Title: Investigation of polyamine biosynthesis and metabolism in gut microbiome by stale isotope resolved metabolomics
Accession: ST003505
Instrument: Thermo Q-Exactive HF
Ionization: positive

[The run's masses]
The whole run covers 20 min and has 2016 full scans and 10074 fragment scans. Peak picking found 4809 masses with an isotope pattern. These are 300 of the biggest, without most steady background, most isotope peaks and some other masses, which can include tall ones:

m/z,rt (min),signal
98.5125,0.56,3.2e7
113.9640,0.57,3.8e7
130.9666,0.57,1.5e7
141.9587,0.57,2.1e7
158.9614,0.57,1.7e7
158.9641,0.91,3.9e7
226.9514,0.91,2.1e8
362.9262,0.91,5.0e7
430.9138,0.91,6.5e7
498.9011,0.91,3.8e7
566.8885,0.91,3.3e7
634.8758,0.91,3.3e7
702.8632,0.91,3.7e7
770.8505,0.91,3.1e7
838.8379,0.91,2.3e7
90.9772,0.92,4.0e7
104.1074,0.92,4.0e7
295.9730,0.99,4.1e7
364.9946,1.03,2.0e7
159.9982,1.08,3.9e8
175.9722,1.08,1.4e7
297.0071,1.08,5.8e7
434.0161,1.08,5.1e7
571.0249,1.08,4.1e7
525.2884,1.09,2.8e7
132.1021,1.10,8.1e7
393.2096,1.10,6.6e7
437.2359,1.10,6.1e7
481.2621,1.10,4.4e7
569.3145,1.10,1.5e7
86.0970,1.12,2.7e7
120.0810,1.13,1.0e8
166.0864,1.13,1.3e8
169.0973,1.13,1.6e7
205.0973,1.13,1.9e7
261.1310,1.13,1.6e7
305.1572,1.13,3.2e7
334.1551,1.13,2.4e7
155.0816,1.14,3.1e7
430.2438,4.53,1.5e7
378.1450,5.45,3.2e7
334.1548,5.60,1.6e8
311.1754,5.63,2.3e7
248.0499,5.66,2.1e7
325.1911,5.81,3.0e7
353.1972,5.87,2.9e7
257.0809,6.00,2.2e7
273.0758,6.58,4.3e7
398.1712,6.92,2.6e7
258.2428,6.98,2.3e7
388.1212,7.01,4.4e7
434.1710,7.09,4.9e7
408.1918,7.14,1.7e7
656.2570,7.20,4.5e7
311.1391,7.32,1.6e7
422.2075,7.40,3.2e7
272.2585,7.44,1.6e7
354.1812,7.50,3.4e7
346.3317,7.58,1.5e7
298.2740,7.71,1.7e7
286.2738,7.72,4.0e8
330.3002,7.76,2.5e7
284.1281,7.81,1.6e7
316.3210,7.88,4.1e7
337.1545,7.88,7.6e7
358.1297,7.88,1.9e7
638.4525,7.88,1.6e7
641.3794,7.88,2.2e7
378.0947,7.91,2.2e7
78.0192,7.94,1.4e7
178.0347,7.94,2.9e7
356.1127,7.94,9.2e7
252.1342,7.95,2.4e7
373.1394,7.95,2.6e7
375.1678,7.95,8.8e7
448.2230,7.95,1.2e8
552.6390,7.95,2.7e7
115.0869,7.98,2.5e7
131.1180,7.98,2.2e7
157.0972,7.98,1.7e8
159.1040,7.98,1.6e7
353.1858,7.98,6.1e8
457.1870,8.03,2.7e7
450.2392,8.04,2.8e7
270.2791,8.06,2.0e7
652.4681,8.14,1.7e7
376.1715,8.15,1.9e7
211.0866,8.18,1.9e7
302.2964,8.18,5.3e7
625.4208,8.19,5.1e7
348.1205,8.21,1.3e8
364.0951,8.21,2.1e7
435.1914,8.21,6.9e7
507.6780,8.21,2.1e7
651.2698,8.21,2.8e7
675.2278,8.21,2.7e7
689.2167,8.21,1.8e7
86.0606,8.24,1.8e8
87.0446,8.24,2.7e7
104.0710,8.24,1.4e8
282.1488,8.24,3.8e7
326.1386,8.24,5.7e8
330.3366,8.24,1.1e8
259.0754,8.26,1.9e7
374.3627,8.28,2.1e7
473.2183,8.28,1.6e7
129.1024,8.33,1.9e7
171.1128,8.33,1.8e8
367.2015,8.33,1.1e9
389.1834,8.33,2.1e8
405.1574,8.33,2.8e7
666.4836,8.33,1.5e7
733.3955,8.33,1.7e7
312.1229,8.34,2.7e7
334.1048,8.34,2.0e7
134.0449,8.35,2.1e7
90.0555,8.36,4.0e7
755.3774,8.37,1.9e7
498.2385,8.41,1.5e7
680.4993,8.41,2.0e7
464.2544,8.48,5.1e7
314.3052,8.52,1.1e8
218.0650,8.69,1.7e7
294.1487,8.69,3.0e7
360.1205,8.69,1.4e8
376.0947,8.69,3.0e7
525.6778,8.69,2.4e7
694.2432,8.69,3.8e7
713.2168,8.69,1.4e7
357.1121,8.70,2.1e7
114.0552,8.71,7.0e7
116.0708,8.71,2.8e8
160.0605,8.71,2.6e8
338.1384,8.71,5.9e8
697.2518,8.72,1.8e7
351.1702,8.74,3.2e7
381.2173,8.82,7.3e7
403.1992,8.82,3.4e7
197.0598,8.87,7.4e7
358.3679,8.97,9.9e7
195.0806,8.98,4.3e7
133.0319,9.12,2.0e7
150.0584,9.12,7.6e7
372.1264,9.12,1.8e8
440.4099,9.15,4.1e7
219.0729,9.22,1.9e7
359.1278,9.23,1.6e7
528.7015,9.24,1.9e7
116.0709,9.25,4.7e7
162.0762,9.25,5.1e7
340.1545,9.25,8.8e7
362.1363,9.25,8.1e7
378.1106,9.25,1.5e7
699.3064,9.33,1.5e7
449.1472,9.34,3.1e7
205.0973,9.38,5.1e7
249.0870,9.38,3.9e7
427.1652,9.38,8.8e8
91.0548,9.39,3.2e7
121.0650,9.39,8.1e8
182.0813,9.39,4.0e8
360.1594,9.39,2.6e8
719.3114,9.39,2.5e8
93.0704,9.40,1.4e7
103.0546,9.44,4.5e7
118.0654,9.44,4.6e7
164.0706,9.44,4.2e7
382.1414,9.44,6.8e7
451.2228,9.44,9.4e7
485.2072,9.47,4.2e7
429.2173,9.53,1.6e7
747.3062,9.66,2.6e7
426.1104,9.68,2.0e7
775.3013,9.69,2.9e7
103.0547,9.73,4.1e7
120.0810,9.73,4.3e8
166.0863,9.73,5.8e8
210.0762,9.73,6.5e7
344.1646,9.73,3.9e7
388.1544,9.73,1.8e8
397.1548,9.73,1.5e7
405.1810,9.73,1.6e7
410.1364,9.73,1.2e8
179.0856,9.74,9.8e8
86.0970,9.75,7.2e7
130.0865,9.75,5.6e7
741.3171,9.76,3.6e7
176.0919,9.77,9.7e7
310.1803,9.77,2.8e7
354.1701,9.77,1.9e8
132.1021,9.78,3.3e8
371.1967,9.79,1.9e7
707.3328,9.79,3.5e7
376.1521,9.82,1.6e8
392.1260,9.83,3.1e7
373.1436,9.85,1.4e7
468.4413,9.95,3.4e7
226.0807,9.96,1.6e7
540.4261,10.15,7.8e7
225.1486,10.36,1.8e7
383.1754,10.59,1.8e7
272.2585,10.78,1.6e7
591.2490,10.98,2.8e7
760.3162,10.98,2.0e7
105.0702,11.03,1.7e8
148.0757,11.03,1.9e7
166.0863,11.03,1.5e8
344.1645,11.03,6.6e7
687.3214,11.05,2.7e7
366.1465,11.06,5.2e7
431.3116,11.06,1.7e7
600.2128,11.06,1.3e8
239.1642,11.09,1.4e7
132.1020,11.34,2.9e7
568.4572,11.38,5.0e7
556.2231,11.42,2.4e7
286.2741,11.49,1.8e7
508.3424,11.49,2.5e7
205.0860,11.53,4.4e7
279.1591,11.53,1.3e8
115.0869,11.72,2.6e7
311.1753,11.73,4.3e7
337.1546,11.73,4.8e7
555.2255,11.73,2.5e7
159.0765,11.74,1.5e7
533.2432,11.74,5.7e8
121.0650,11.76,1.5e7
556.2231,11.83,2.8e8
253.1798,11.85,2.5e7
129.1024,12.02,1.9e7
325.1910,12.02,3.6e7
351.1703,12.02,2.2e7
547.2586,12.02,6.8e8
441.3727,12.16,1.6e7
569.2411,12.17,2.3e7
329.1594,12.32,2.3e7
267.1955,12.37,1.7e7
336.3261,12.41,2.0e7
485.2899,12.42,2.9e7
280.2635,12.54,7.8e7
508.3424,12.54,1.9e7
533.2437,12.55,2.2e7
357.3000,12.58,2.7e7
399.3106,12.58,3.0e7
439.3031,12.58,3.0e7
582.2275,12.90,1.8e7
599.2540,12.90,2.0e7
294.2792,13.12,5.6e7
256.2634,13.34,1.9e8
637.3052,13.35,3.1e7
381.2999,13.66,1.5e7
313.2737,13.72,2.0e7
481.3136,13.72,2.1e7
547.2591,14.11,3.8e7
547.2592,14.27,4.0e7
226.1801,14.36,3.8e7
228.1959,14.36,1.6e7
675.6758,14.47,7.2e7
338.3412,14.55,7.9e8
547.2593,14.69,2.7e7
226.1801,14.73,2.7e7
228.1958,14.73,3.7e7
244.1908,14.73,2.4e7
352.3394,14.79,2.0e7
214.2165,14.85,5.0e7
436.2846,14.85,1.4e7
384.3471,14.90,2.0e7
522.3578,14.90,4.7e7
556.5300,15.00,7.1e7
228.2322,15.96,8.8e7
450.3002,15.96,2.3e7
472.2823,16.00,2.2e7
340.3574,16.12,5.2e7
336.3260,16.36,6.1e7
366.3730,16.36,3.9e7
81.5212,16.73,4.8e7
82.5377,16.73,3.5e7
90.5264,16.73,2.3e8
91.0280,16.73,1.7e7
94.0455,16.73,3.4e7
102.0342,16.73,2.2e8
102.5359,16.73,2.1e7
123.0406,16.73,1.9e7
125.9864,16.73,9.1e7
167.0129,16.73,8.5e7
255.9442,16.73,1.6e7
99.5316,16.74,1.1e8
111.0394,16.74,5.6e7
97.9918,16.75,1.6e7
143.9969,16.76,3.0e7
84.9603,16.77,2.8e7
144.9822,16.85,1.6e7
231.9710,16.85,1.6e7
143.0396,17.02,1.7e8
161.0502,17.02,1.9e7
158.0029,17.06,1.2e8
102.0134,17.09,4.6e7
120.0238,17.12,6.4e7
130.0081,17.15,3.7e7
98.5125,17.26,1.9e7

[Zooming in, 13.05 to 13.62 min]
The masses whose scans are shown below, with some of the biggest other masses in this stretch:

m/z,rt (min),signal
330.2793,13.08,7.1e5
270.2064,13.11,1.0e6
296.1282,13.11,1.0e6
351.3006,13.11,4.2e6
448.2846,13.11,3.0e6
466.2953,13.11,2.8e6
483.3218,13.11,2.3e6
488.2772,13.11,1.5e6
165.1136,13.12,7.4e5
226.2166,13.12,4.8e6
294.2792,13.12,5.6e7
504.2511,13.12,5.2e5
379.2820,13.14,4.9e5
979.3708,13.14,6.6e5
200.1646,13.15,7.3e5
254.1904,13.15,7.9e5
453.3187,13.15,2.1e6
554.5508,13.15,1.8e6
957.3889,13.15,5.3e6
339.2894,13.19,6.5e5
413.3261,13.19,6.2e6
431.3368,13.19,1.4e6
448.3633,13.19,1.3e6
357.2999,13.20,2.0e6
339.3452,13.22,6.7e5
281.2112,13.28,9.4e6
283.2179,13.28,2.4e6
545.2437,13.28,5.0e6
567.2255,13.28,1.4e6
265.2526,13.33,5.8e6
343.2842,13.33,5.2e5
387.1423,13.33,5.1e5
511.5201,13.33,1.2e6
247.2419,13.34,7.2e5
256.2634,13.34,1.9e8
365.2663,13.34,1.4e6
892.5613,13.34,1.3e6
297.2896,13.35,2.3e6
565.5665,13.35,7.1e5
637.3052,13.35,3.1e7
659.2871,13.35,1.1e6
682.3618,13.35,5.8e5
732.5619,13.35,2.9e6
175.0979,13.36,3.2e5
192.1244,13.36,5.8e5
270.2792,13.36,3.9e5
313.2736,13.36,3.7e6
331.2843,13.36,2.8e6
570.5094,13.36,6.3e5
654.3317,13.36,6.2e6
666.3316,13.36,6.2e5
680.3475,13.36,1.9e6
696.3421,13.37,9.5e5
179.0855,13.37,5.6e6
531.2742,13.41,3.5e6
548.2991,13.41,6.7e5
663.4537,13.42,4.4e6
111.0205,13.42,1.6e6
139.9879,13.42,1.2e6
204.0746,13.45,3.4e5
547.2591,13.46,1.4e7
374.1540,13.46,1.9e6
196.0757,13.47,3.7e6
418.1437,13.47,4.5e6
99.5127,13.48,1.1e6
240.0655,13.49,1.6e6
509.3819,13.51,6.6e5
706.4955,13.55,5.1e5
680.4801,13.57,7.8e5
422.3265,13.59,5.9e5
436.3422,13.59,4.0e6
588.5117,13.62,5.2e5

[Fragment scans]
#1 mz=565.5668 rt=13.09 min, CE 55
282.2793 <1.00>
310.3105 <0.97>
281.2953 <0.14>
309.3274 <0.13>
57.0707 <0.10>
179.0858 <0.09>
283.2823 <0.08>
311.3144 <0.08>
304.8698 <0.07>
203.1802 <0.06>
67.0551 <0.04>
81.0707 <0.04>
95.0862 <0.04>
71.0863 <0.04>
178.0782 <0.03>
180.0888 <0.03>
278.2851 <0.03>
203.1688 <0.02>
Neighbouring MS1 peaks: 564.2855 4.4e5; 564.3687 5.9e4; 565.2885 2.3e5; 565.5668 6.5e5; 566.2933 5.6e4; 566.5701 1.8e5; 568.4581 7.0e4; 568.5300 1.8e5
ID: The ion is C36H73N2O2+.

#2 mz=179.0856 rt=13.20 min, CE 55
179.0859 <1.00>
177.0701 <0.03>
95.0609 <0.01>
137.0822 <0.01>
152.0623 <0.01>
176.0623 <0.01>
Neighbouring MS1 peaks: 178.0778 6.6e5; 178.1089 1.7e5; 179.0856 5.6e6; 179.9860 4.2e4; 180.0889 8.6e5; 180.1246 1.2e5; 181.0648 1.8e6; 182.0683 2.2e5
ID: The ion is C14H11+. May be an in-source fragment.

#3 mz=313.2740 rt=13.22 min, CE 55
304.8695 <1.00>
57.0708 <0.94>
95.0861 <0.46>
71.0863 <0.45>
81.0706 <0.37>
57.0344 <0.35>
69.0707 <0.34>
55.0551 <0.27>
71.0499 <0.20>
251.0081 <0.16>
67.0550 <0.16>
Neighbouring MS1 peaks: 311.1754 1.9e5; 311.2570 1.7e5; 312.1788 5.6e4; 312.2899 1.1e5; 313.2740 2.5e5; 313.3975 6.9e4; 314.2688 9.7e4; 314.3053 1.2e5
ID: The ion is C19H37O3+.
Assigned peaks: m/z 55.0551 C4H7+ | m/z 57.0344 C3H5O+ | m/z 57.0708 C4H9+ | m/z 67.0550 C5H7+ | m/z 69.0707 C5H9+ | m/z 71.0499 C4H7O+ | m/z 71.0863 C5H11+ | m/z 81.0706 C6H9+ | m/z 95.0861 C7H11+

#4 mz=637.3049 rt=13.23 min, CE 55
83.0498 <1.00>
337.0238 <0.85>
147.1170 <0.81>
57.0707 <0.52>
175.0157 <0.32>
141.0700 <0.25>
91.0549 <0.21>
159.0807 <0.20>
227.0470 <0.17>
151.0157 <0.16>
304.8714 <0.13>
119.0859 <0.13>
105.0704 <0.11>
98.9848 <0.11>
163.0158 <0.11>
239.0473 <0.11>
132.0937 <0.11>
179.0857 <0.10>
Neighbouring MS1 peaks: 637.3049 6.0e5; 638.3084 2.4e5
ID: Ion formula probably C33H51O8P2+.
Structure candidates for C33H50O8P2 [M+H]+, most likely first: 49% CC(C)(C)c1ccc(OP2(=O)OCC3(CO2)COP(=O)(Oc2ccc(C(C)(C)C)cc2C(C)(C)C)OC3)c(C(C)(C)C)c1 | 51% something else
Assigned peaks: m/z 57.0707 C4H9+ | m/z 83.0498 C5H7O+ | m/z 91.0549 C7H7+ | m/z 98.9848 H4O4P+ | m/z 105.0704 C8H9+ | m/z 119.0859 C9H11+ | m/z 132.0937 C10H12+• | m/z 141.0700 C11H9+ | m/z 147.1170 C11H15+ | m/z 151.0157 C4H8O4P+ | m/z 159.0807 C11H11O+ | m/z 163.0158 C5H8O4P+ | m/z 175.0157 C6H8O4P+ | m/z 179.0857 C14H11+ | m/z 227.0470 C10H12O4P+ | m/z 239.0473 C11H12O4P+

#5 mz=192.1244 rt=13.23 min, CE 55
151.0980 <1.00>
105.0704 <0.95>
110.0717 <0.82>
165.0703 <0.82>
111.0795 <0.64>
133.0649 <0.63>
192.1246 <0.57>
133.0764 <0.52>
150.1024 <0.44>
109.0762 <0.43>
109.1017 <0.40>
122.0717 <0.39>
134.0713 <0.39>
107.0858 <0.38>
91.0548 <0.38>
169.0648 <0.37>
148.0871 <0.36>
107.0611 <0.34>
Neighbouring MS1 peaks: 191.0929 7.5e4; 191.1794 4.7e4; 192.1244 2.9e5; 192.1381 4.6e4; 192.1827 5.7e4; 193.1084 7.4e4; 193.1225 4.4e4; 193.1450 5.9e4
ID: Ion formula probably C9H14N5+.
Assigned peaks: m/z 107.0611 C6H7N2+ loss of C3H7N3 | m/z 109.0762 C6H9N2+ loss of C3H5N3 | m/z 110.0717 C5H8N3+ loss of C4H6N2 | m/z 122.0717 C6H8N3+ loss of C3H6N2 | m/z 133.0649 C7H7N3+• | m/z 133.0764 C8H9N2+ loss of CH5N3 | m/z 134.0713 C7H8N3+ loss of C2H6N2 | m/z 148.0871 C8H10N3+ loss of CH4N2 | m/z 150.1024 C8H12N3+ loss of CH2N2 | m/z 151.0980 C7H11N4+ loss of C2H3N | m/z 192.1246 precursor

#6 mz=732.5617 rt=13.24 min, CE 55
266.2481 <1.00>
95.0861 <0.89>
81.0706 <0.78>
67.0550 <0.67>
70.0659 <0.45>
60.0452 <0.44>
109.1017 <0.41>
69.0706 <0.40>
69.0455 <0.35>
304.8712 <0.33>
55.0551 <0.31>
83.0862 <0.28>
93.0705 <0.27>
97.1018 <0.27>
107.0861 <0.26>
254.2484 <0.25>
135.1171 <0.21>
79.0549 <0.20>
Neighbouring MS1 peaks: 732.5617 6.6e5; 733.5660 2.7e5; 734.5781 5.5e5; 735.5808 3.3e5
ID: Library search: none. No confident formula. Fragments with one fitting formula: 135.1171 C10H15+, 109.1017 C8H13+, 107.0861 C8H11+, 97.1018 C7H13+, 95.0861 C7H11+, 93.0705 C7H9+, 83.0862 C6H11+, 81.0706 C6H9+, 79.0549 C6H7+, 70.0659 C4H8N+, 69.0706 C5H9+, 69.0455 C3H5N2+, 67.0550 C5H7+. Often a marker: 70.0659 (proline immonium); isomers are possible.

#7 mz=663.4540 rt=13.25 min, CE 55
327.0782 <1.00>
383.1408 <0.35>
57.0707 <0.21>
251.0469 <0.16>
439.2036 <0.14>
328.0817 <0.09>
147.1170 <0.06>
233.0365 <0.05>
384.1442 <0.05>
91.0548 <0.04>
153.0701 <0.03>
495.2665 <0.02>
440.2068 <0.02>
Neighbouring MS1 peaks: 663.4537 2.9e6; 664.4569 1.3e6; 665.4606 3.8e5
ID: Ion C42H64O4P+, likely [M+H]+ of C42H63O4P; structure open.

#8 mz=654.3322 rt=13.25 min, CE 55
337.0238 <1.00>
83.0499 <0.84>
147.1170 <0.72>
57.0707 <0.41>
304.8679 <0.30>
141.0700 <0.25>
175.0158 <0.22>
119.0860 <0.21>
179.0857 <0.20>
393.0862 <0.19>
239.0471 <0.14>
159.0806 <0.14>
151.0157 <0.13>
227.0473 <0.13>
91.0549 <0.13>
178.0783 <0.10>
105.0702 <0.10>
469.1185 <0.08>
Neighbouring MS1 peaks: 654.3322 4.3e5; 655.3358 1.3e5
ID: Appears at about the same time as scan 4, and together they fit one molecule, C33H50O8P2, as [M+H]+ there and [M+NH4]+ here. The ion is then C33H54NO8P2+.
Structure candidates for C33H50O8P2 [M+NH4]+, most likely first: 41% CC(C)(C)c1ccc(OP2(=O)OCC3(CO2)COP(=O)(Oc2ccc(C(C)(C)C)cc2C(C)(C)C)OC3)c(C(C)(C)C)c1 | 59% something else
Assigned peaks: m/z 57.0707 C4H9+ | m/z 83.0499 C5H7O+ | m/z 91.0549 C7H7+ | m/z 105.0702 C8H9+ | m/z 119.0860 C9H11+ | m/z 141.0700 C11H9+ | m/z 147.1170 C11H15+ | m/z 151.0157 C4H8O4P+ | m/z 159.0806 C11H11O+ | m/z 175.0158 C6H8O4P+ | m/z 179.0857 C14H11+ | m/z 227.0473 C10H12O4P+ | m/z 239.0471 C11H12O4P+ | m/z 469.1185 C21H27O8P2+

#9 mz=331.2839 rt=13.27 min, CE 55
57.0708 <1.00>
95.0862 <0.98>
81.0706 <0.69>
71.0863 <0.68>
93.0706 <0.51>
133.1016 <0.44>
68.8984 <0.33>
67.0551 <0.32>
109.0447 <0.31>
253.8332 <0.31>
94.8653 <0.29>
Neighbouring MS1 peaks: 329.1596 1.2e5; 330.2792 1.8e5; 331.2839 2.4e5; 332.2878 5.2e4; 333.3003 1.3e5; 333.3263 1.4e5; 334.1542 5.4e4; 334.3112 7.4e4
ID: Ion formula probably C19H39O4+.
Assigned peaks: m/z 57.0708 C4H9+ | m/z 67.0551 C5H7+ | m/z 71.0863 C5H11+ | m/z 81.0706 C6H9+ | m/z 93.0706 C7H9+ | m/z 95.0862 C7H11+ | m/z 133.1016 C10H13+

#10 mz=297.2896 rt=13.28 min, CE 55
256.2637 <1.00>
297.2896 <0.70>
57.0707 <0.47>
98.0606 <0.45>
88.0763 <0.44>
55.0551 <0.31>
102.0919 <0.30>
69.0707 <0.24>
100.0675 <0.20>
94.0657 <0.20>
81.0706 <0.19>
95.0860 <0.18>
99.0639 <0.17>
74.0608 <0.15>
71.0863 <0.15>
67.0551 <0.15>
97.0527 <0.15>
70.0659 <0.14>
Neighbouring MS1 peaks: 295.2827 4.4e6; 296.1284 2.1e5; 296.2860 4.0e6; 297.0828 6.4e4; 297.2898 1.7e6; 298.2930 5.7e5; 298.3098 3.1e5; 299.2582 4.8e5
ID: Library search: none. No confident formula. Fragments with one fitting formula: 102.0919 C5H12NO+, 98.0606 C5H8NO+, 95.0860 C7H11+, 94.0657 C6H8N+, 88.0763 C4H10NO+, 81.0706 C6H9+, 74.0608 C3H8NO+, 71.0863 C5H11+, 70.0659 C4H8N+, 69.0707 C5H9+, 67.0551 C5H7+.

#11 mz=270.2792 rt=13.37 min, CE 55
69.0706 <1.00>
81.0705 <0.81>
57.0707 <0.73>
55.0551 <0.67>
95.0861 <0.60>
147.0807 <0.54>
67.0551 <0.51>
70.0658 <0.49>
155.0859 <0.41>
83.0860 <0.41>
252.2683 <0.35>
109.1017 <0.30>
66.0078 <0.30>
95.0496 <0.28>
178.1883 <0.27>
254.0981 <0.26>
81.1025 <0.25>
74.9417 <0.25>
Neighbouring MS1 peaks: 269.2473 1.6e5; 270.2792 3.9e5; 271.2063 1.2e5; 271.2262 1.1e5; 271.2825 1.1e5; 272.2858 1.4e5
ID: Ion C17H36NO+, likely [M+H]+ of C17H35NO; structure open.
Assigned peaks: m/z 55.0551 C4H7+ | m/z 57.0707 C4H9+ | m/z 67.0551 C5H7+ | m/z 69.0706 C5H9+ | m/z 70.0658 C4H8N+ | m/z 81.0705 C6H9+ | m/z 83.0860 C6H11+ | m/z 95.0861 C7H11+ | m/z 109.1017 C8H13+

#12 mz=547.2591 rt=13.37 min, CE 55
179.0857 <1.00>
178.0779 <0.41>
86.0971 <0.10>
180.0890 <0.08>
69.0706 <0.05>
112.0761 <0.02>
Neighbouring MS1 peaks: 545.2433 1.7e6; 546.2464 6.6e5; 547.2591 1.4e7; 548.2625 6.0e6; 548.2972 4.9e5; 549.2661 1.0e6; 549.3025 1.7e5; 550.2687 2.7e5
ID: Ion formula probably C35H35N2O4+.
Assigned peaks: m/z 69.0706 C5H9+ | m/z 86.0971 C5H12N+ | m/z 178.0779 C14H10+• | m/z 179.0857 C14H11+

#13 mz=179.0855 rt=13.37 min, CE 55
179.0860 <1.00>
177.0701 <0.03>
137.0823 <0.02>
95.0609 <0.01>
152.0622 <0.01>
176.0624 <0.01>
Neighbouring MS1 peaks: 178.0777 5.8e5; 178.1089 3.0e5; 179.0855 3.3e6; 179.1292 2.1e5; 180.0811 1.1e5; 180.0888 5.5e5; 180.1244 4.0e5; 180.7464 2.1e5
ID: The ion is C14H11+. May be an in-source fragment.

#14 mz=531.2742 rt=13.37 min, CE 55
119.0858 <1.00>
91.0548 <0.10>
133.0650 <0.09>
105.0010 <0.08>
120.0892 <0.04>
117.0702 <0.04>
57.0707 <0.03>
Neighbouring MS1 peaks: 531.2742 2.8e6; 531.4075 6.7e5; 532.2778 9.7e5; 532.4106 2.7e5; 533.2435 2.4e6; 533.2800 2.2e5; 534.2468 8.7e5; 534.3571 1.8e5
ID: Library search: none. Ranked ion formulas (unconfirmed): C25H43N2O8S+ 0.31. Fragments with one fitting formula: 133.0650 C9H9O+, 119.0858 C9H11+, 91.0548 C7H7+.

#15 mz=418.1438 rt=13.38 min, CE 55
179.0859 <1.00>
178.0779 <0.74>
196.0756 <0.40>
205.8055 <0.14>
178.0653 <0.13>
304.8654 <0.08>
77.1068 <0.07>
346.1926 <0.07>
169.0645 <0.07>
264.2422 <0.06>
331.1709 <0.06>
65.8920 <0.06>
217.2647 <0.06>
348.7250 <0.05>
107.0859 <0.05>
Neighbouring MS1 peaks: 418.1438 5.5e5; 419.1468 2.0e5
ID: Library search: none. Ranked ion formulas (unconfirmed): C20H24N3O5S+ 0.22. Fragments with one fitting formula: 107.0859 C8H11+.

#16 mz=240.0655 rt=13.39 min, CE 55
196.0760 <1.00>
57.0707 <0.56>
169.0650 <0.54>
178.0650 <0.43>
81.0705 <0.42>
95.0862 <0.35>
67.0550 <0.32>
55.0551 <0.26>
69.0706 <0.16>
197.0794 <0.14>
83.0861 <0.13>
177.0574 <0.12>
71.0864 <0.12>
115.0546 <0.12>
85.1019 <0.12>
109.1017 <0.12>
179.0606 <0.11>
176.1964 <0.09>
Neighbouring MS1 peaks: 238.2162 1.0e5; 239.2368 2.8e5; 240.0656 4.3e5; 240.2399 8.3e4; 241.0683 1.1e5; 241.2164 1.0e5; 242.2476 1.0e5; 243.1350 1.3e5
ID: Ion C14H10NO3+, likely [M+H]+ of C14H9NO3; structure open.

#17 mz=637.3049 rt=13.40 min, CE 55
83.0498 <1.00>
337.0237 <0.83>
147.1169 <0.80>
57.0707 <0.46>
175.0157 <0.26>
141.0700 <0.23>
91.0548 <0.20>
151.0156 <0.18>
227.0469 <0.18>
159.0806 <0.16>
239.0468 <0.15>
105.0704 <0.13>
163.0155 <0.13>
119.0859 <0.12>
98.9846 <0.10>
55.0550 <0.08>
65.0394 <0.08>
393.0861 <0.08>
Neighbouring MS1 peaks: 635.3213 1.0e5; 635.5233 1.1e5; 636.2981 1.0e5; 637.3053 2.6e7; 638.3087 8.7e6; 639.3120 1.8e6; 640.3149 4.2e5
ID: Appears at about the same time as scan 8, and the two masses fit one molecule, C33H50O8P2, as [M+NH4]+ there and [M+H]+ here. That would make the ion C33H51O8P2+.
Structure candidates for C33H50O8P2 [M+H]+, most likely first: 49% CC(C)(C)c1ccc(OP2(=O)OCC3(CO2)COP(=O)(Oc2ccc(C(C)(C)C)cc2C(C)(C)C)OC3)c(C(C)(C)C)c1 | 51% something else
Assigned peaks: m/z 55.0550 C4H7+ | m/z 57.0707 C4H9+ | m/z 65.0394 C5H5+ | m/z 83.0498 C5H7O+ | m/z 91.0548 C7H7+ | m/z 98.9846 H4O4P+ | m/z 105.0704 C8H9+ | m/z 119.0859 C9H11+ | m/z 141.0700 C11H9+ | m/z 147.1169 C11H15+ | m/z 151.0156 C4H8O4P+ | m/z 159.0806 C11H11O+ | m/z 163.0155 C5H8O4P+ | m/z 175.0157 C6H8O4P+ | m/z 227.0469 C10H12O4P+

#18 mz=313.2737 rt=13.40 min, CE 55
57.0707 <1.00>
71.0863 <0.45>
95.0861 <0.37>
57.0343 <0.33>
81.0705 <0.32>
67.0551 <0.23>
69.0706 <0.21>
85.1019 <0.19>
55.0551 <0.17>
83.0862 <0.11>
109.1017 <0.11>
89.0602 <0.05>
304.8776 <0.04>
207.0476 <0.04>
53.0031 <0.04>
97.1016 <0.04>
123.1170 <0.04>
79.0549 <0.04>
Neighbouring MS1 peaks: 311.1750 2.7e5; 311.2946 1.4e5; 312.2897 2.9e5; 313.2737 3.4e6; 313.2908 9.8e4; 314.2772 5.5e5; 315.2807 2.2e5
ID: Tentatively the lipid MG 16:0 (C19H38O4, [M+H-H2O]+).
Assigned peaks: m/z 53.0031 C3HO+ | m/z 55.0551 C4H7+ | m/z 57.0343 C3H5O+ | m/z 57.0707 C4H9+ | m/z 67.0551 C5H7+ | m/z 69.0706 C5H9+ | m/z 71.0863 C5H11+ | m/z 81.0705 C6H9+ | m/z 83.0862 C6H11+ | m/z 85.1019 C6H13+ | m/z 95.0861 C7H11+ | m/z 109.1017 C8H13+

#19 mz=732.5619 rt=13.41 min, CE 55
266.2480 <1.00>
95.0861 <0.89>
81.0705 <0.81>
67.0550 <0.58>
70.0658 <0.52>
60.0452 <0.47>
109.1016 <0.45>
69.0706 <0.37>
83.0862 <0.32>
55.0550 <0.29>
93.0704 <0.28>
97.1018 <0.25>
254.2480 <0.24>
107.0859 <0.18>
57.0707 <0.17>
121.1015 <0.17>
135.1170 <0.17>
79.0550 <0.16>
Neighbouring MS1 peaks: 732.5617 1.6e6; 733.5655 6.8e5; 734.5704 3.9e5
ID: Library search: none. No confident formula. Fragments with one fitting formula: 135.1170 C10H15+, 121.1015 C9H13+, 109.1016 C8H13+, 107.0859 C8H11+, 97.1018 C7H13+, 95.0861 C7H11+, 93.0704 C7H9+, 83.0862 C6H11+, 81.0705 C6H9+, 79.0550 C6H7+, 70.0658 C4H8N+, 69.0706 C5H9+, 67.0550 C5H7+, 57.0707 C4H9+. Often a marker: 70.0658 (proline immonium); isomers are possible.

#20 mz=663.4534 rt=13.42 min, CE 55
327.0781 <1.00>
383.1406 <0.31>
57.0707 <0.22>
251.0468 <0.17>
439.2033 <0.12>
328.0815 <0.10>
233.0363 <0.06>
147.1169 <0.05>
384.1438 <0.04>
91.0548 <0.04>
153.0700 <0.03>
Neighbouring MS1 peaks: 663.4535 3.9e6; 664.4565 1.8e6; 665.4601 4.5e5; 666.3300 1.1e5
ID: Ion C42H64O4P+, likely [M+H]+ of C42H63O4P; structure open.

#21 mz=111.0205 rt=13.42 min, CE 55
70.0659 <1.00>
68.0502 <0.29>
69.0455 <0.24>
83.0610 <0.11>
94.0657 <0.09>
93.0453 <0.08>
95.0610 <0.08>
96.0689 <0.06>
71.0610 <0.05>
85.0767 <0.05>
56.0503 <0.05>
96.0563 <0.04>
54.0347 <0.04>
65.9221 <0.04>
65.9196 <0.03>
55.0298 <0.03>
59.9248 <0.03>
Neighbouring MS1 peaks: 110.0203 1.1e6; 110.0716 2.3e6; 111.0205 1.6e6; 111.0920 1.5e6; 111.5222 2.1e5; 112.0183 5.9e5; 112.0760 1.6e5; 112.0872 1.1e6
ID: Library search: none. No confident formula. The spectrum may be mixed.

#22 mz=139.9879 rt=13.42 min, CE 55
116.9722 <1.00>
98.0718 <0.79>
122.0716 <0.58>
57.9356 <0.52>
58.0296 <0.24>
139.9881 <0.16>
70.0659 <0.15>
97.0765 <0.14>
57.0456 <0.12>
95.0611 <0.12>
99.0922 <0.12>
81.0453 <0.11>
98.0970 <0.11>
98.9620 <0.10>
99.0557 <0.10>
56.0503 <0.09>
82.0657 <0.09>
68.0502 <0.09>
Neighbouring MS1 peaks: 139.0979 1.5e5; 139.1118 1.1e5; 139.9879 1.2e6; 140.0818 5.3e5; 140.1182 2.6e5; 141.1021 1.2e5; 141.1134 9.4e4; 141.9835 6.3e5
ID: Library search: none. No confident formula.

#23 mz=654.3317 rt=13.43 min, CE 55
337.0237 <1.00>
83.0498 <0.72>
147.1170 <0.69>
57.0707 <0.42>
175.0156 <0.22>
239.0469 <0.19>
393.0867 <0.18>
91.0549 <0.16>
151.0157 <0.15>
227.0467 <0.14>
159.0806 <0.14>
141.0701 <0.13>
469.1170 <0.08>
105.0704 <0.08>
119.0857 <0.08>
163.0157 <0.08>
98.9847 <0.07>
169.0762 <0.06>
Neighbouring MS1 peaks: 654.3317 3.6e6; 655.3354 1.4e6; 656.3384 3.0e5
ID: This mass peaks at the same time as that of scan 4, and the two masses fit one molecule, C33H50O8P2, as [M+H]+ there and [M+NH4]+ here. The ion is then C33H54NO8P2+.
Structure candidates for C33H50O8P2 [M+NH4]+, most likely first: 41% CC(C)(C)c1ccc(OP2(=O)OCC3(CO2)COP(=O)(Oc2ccc(C(C)(C)C)cc2C(C)(C)C)OC3)c(C(C)(C)C)c1 | 59% something else
Assigned peaks: m/z 57.0707 C4H9+ | m/z 83.0498 C5H7O+ | m/z 91.0549 C7H7+ | m/z 98.9847 H4O4P+ | m/z 105.0704 C8H9+ | m/z 119.0857 C9H11+ | m/z 141.0701 C11H9+ | m/z 147.1170 C11H15+ | m/z 151.0157 C4H8O4P+ | m/z 159.0806 C11H11O+ | m/z 163.0157 C5H8O4P+ | m/z 175.0156 C6H8O4P+

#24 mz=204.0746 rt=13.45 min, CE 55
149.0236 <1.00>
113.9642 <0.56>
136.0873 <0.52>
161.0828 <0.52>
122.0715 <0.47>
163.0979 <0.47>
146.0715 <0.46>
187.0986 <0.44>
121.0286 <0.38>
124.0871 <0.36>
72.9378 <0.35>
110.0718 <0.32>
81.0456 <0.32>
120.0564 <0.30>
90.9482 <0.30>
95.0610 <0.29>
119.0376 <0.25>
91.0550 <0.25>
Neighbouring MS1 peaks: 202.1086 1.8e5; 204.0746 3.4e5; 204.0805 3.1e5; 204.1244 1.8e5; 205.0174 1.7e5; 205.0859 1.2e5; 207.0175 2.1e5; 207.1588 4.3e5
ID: The ion is C8H11N3NaO2+. Another ion of the same compound would help confirm this. The spectrum may be mixed.

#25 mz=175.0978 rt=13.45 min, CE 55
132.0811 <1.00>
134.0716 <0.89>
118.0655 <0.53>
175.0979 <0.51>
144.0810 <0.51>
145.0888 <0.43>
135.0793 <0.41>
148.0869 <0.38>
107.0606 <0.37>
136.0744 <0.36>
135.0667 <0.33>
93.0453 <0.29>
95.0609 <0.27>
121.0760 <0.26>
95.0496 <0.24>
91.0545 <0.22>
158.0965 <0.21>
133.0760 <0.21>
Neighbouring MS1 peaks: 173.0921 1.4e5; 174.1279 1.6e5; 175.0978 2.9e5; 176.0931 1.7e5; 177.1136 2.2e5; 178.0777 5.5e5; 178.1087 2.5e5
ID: The ion is C9H11N4+.
Assigned peaks: m/z 91.0545 C7H7+ loss of C2H4N4 | m/z 93.0453 C5H5N2+ loss of C4H6N2 | m/z 95.0609 C5H7N2+ loss of C4H4N2 | m/z 107.0606 C6H7N2+ loss of C3H4N2 | m/z 118.0655 C8H8N+ loss of CH3N3 | m/z 121.0760 C7H9N2+ loss of C2H2N2 | m/z 133.0760 C8H9N2+ loss of CH2N2 | m/z 134.0716 C7H8N3+ loss of C2H3N | m/z 135.0667 C6H7N4+ loss of C3H4 | m/z 135.0793 C7H9N3+• | m/z 136.0744 C6H8N4+• | m/z 148.0869 C8H10N3+ loss of HCN | m/z 175.0979 precursor

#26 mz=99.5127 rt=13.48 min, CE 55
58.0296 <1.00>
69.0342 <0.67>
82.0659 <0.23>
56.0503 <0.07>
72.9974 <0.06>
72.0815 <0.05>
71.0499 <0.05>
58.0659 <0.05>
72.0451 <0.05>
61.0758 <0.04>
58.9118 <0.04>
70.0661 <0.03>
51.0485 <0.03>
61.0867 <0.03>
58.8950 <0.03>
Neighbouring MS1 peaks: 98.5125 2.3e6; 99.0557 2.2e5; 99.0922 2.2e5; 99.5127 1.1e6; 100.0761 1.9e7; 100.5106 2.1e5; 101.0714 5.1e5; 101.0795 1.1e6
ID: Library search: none. No confident formula. The spectrum may be mixed.

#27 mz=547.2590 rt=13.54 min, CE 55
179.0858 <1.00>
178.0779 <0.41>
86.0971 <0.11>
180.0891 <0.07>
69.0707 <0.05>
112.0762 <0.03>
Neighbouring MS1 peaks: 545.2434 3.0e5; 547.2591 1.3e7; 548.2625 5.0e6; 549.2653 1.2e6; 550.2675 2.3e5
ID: Ion formula probably C35H35N2O4+.
Assigned peaks: m/z 69.0707 C5H9+ | m/z 86.0971 C5H12N+ | m/z 178.0779 C14H10+• | m/z 179.0858 C14H11+

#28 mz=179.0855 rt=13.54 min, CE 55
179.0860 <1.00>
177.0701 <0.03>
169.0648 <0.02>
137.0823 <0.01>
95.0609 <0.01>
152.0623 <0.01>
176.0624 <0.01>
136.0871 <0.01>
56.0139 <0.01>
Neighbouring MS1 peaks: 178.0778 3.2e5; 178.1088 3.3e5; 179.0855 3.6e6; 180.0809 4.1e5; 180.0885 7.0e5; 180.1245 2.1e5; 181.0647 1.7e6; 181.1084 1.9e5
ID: The ion is C14H11+. May be an in-source fragment.

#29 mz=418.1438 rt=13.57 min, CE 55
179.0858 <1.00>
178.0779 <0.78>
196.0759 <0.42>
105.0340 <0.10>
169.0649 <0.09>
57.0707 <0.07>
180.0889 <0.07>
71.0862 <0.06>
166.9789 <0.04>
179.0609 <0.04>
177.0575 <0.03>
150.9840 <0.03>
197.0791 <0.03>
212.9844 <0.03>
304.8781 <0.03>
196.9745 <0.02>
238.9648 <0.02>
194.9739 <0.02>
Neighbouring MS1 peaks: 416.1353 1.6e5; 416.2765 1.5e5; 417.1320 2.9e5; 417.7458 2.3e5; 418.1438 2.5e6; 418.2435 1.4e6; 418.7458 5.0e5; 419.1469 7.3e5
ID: Ion C28H20NO3+, likely [M+H]+ of C28H19NO3; structure open.
Assigned peaks: m/z 105.0340 C7H5O+ | m/z 169.0649 C12H9O+ | m/z 178.0779 C14H10+• | m/z 179.0858 C14H11+ | m/z 196.0759 C13H10NO+

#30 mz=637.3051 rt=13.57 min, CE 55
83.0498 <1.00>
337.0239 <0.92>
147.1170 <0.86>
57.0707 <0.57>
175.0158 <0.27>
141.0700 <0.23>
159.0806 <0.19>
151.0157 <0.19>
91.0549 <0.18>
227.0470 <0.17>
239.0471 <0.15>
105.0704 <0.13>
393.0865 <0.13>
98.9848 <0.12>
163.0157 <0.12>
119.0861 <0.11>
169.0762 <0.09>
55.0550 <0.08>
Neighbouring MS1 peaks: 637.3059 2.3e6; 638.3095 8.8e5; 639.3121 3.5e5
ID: This mass peaks at the same time as that of scan 8, and together they fit one molecule, C33H50O8P2, as [M+NH4]+ there and [M+H]+ here. So this ion is probably C33H51O8P2+.
Structure candidates for C33H50O8P2 [M+H]+, most likely first: 49% CC(C)(C)c1ccc(OP2(=O)OCC3(CO2)COP(=O)(Oc2ccc(C(C)(C)C)cc2C(C)(C)C)OC3)c(C(C)(C)C)c1 | 51% something else
Assigned peaks: m/z 55.0550 C4H7+ | m/z 57.0707 C4H9+ | m/z 83.0498 C5H7O+ | m/z 91.0549 C7H7+ | m/z 98.9848 H4O4P+ | m/z 105.0704 C8H9+ | m/z 119.0861 C9H11+ | m/z 141.0700 C11H9+ | m/z 147.1170 C11H15+ | m/z 151.0157 C4H8O4P+ | m/z 159.0806 C11H11O+ | m/z 163.0157 C5H8O4P+ | m/z 175.0158 C6H8O4P+ | m/z 227.0470 C10H12O4P+ | m/z 239.0471 C11H12O4P+

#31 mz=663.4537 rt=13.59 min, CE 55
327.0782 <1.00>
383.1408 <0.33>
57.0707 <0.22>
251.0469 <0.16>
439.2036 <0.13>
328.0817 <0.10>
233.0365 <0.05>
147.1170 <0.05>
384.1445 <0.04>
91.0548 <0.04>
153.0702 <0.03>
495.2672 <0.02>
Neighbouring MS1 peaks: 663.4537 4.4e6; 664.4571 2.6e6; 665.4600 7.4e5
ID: Ion C42H64O4P+, likely [M+H]+ of C42H63O4P; structure open.

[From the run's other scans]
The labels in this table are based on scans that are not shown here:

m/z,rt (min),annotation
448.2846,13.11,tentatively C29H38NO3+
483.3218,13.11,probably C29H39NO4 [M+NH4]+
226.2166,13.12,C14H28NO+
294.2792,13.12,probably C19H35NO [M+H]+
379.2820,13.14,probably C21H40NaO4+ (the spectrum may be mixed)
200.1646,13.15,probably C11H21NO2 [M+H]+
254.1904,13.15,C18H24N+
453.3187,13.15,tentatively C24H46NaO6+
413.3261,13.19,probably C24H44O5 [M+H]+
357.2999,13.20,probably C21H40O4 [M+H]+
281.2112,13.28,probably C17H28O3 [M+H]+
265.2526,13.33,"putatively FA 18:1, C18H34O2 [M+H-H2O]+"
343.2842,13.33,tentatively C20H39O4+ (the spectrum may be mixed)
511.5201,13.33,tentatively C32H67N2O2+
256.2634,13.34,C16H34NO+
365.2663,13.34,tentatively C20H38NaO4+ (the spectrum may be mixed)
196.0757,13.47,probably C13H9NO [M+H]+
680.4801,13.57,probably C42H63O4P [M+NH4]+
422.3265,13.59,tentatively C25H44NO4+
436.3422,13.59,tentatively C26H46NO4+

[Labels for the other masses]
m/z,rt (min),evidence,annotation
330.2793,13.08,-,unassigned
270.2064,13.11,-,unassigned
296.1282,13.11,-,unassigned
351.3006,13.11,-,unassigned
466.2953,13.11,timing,probably [M+H]+ of the molecule that gives 483.3218 (C29H39NO4)
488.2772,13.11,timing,probably [M+Na]+ of the molecule that gives 483.3218 (C29H39NO4)
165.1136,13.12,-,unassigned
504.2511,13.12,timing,probably [M+K]+ of the molecule that gives 483.3218 (C29H39NO4)
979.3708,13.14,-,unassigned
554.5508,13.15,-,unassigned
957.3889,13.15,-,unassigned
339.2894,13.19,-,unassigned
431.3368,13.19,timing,probably [M+H]+ of the molecule that gives 453.3187 (tentatively C24H46O6)
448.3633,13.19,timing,probably [M+NH4]+ of the molecule that gives 453.3187 (tentatively C24H46O6)
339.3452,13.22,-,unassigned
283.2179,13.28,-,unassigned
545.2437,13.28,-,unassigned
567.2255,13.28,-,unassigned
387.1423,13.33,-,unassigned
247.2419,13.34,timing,probably [M+H-2H2O]+ of the molecule that gives 265.2526 (putatively FA 18:1)
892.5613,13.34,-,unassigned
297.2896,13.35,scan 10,unassigned
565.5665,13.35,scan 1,probably C36H73N2O2+
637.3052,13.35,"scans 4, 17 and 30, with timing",probably [M+H]+ of the molecule that gives 654.3317 (C33H50O8P2)
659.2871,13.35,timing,probably [M+Na]+ of the molecule that gives 654.3317 (C33H50O8P2)
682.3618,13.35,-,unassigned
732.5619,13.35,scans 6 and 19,unassigned
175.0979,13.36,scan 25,C9H11N4+
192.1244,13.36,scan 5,tentatively C9H14N5+
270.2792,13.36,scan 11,probably C17H35NO [M+H]+
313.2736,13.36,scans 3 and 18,"tentatively MG 16:0, C19H38O4 [M+H-H2O]+"
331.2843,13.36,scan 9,tentatively C19H39O4+
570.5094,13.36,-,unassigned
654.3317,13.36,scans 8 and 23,probably C33H50O8P2 [M+NH4]+
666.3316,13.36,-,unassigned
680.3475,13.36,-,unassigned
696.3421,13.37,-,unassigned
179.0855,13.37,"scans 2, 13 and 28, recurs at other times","probably C14H11+ (perhaps background, or a peak's tail)"
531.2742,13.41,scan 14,unassigned
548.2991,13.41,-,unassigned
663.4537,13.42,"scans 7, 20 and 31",probably C42H63O4P [M+H]+
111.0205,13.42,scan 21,unassigned
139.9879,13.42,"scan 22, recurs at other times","unassigned (perhaps background, or a peak's tail)"
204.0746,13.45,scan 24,probably C8H11N3NaO2+ (the spectrum may be mixed)
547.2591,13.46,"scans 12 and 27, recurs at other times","tentatively C35H35N2O4+ (perhaps background, or a peak's tail)"
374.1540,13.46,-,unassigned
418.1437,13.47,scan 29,probably C28H19NO3 [M+H]+
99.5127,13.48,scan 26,unassigned
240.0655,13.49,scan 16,probably C14H9NO3 [M+H]+
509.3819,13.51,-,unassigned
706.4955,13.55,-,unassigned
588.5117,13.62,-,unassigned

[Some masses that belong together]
- At 13.11 min, 4 masses probably come from one molecule, C29H39NO4: 483.3218 [M+NH4]+, 466.2953 [M+H]+, 488.2772 [M+Na]+ and 504.2511 [M+K]+.
- At 13.15 min, 3 masses probably come from one molecule, C24H46O6: 453.3187 [M+Na]+, 431.3368 [M+H]+ and 448.3633 [M+NH4]+.
- At 13.33 min, 2 masses probably come from one molecule, putatively FA 18:1 (C18H34O2): 265.2526 [M+H-H2O]+ and 247.2419 [M+H-2H2O]+.
- At 13.36 min, 3 masses probably come from one molecule, C33H50O8P2: 654.3317 [M+NH4]+, 637.3052 [M+H]+ and 659.2871 [M+Na]+.